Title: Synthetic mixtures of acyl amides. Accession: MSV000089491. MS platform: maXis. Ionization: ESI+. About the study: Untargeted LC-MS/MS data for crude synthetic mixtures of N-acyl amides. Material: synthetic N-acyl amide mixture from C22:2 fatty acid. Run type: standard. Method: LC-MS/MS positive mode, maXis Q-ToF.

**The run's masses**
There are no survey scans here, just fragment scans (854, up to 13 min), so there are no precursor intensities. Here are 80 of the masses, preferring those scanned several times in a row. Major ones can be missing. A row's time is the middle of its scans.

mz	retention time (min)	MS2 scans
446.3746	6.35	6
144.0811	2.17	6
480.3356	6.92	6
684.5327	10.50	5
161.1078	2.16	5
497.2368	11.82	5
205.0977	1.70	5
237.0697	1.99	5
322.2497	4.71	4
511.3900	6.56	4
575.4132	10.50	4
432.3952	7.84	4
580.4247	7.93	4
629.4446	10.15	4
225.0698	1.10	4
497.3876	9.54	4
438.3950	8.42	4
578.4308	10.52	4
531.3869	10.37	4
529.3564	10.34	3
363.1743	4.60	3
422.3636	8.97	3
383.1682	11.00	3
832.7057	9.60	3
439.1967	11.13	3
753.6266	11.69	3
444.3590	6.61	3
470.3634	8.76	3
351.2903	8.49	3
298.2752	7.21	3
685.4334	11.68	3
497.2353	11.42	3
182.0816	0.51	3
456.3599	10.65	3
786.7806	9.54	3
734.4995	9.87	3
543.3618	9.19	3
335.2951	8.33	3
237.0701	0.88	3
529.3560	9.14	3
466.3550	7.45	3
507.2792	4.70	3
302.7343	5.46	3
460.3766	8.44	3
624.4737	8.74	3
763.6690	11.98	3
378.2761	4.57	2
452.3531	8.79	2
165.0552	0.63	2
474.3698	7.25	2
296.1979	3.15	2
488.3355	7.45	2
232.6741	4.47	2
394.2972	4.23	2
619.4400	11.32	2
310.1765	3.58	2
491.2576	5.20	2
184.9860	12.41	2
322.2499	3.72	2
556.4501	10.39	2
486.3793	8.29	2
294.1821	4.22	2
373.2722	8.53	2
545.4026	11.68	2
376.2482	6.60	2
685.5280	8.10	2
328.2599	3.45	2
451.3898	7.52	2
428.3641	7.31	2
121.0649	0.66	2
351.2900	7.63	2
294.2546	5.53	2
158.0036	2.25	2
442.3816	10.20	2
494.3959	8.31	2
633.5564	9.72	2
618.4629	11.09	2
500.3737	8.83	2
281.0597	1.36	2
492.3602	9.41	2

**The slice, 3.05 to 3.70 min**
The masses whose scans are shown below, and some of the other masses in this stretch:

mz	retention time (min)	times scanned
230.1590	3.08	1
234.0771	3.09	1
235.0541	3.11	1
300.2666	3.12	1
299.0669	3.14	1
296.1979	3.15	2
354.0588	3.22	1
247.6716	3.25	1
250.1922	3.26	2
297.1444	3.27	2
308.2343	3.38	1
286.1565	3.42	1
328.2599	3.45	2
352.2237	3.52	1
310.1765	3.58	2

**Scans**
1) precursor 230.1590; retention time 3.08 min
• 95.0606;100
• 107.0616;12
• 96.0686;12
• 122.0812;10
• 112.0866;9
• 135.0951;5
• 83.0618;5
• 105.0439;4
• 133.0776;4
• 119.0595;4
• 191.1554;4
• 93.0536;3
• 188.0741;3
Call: By mass alone: 112.0866 C5H10N3+.

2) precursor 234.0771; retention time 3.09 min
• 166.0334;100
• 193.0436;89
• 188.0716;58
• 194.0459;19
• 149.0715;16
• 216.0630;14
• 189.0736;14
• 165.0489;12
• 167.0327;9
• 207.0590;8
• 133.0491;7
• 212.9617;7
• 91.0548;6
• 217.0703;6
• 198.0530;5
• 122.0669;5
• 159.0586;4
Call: Precursor loses CH2O2 to 188.0716. By mass alone: 91.0548 C7H7+.

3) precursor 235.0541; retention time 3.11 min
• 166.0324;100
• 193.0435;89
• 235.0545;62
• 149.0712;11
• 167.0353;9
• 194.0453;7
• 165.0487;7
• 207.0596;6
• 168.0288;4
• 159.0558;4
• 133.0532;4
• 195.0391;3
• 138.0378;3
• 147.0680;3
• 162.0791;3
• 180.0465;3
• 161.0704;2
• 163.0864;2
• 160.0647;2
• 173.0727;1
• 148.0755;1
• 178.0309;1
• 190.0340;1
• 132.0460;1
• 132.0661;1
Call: Ion formula C11H11N2O2S+; adduct and structure open.

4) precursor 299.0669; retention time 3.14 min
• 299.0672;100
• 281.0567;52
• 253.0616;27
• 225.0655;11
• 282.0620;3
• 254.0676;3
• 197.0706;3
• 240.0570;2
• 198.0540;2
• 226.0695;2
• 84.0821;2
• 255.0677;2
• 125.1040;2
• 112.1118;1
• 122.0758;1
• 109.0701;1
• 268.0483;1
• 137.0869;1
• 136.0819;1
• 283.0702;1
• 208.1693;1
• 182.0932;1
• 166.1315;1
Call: Best ion formula, uncertain: C15H11N2O5+.

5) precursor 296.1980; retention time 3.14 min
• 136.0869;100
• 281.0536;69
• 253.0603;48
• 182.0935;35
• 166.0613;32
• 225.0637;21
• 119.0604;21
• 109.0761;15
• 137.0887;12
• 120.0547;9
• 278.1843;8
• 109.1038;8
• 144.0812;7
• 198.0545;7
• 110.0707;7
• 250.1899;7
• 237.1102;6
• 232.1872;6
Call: By mass alone: 136.0869 C7H10N3+, 119.0604 C7H7N2+, 109.0761 C6H9N2+.

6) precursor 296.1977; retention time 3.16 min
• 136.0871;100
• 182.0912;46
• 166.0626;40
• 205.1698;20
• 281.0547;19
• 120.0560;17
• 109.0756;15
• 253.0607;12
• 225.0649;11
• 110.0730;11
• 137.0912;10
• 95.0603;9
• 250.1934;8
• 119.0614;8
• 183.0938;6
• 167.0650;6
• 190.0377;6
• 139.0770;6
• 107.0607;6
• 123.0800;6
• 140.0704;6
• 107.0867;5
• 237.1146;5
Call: Best ion formula, uncertain: C15H26N3O3+. This ion alone may not settle the call.

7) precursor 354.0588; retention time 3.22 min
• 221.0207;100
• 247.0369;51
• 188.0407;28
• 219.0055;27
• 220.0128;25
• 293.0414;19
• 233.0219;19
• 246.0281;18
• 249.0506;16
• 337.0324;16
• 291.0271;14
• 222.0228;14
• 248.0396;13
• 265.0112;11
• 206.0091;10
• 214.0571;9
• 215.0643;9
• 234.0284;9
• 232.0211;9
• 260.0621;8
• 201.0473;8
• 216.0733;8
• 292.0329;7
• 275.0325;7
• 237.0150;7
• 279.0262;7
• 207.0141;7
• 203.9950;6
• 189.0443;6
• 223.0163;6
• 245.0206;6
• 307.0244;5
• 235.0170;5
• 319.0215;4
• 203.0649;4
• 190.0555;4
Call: Precursor loses NH3 to 337.0324.

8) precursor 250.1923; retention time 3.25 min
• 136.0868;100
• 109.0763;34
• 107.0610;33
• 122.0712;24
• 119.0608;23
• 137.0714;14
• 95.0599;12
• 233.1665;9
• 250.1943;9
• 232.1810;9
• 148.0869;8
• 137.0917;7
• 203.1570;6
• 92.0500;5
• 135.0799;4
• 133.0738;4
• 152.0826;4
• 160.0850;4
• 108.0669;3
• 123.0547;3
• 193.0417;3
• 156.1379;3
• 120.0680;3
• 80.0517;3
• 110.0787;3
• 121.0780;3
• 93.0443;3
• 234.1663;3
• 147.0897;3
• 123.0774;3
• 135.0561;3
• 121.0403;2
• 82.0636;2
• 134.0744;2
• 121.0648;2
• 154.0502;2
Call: Fragment formulas: 136.0868 C7H10N3+, 122.0712 C6H8N3+, 109.0763 C6H9N2+, 107.0610 C6H7N2+. C14H24N3O+; most likely C14H23N3O as [M+H]+. No structure assigned.

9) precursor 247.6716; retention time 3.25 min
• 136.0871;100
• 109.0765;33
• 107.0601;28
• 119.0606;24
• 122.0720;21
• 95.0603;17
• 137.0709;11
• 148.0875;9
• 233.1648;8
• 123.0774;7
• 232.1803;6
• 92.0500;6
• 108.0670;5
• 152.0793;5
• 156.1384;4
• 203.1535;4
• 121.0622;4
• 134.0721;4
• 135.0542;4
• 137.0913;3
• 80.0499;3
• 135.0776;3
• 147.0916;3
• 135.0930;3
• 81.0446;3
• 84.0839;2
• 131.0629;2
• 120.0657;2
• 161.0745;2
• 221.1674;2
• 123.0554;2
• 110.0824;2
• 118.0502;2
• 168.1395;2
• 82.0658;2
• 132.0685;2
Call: Unknown.

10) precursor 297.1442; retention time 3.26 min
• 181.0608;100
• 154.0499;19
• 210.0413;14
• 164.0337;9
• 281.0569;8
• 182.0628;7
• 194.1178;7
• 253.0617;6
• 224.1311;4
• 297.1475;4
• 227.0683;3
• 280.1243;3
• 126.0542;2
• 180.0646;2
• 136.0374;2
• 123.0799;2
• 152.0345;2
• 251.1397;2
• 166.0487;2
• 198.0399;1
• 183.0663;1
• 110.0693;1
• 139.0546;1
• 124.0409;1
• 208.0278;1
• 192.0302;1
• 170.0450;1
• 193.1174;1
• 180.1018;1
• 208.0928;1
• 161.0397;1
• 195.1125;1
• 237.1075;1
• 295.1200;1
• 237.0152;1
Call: Fragment formulas: 194.1178 C11H16NO2+, 181.0608 C8H9N2O3+, 164.0337 C8H6NO3+, 154.0499 C7H8NO3+. Best ion formula, uncertain: C14H21N2O5+. Class: Carboxylic acids and derivatives.

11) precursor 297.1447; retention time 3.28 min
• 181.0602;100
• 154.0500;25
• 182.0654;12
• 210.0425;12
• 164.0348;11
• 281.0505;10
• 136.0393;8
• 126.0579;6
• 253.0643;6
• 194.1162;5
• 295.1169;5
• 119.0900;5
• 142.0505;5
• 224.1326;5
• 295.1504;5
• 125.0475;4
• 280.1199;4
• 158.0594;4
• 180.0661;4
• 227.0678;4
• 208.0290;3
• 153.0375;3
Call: Fragments: 181.0602 C8H9N2O3+, 154.0500 C7H8NO3+. Best ion formula, uncertain: C14H21N2O5+. Class: Carboxylic acids and derivatives.

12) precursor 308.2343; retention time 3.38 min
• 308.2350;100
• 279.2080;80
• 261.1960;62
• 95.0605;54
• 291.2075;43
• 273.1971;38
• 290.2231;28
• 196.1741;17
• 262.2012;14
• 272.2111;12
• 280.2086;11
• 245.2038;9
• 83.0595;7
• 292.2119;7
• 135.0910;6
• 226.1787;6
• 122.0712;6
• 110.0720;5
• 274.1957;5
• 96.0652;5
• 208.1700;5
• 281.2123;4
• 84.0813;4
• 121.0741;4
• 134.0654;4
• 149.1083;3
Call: Fragments: 279.2080 C16H27N2O2+, 261.1960 C16H25N2O+. Formula only (level 4): C17H29N3O2, [M+H]+.

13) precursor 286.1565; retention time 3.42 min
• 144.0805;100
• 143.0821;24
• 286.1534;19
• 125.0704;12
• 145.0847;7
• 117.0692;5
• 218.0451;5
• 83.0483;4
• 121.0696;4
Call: Candidate ion formulas, none certain: C16H20N3O2+ 0.22.

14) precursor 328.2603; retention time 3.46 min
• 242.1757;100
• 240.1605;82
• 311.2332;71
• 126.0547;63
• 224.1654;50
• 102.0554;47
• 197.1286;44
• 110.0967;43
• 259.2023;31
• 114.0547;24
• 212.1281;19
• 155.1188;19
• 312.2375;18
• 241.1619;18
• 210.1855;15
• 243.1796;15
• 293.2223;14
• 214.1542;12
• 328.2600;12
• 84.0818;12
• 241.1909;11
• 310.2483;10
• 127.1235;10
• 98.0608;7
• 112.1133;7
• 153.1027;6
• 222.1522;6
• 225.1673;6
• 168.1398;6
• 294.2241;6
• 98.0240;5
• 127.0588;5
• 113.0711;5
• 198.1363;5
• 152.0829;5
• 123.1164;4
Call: Fragment formulas: 311.2332 C17H31N2O3+, 242.1757 C13H24NO3+, 240.1605 C13H22NO3+, 224.1654 C13H22NO2+, 126.0547 C6H8NO2+, 102.0554 C4H8NO2+. Best ion formula, uncertain: C17H34N3O3+.

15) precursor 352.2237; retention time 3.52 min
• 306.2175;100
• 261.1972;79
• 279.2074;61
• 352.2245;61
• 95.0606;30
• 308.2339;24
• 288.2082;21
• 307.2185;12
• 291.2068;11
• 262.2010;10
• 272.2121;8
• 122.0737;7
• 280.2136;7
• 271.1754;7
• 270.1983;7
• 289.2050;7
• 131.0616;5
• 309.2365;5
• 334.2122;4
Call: Fragment formulas: 308.2339 C17H30N3O2+, 306.2175 C17H28N3O2+, 288.2082 C17H26N3O+, 279.2074 C16H27N2O2+, 261.1972 C16H25N2O+, 95.0606 C5H7N2+. Best ion formula, uncertain: C18H30N3O4+.

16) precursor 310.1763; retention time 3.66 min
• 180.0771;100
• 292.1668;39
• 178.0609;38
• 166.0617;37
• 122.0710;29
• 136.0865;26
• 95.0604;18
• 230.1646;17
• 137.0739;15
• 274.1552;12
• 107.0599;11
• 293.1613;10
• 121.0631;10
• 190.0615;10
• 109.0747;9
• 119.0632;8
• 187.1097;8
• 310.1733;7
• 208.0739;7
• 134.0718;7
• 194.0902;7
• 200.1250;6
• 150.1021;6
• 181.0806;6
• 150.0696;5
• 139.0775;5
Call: Fragment formulas: 292.1668 C15H22N3O3+, 180.0771 C8H10N3O2+, 178.0609 C8H8N3O2+. Best ion formula, uncertain: C15H24N3O4+.

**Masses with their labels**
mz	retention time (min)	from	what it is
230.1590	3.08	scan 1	no label
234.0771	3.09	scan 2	no label
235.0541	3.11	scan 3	C11H11N2O2S+
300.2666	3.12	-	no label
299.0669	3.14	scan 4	tentatively C15H11N2O5+
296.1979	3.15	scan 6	tentatively C15H26N3O3+
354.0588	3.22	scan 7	no label
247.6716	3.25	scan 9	no label
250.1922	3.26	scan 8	probably C14H23N3O [M+H]+
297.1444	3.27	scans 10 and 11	tentatively C14H21N2O5+
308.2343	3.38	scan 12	probably C17H29N3O2 [M+H]+
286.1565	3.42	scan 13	no label
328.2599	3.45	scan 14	tentatively C17H34N3O3+
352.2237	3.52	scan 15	tentatively C18H30N3O4+
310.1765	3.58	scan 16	tentatively C15H24N3O4+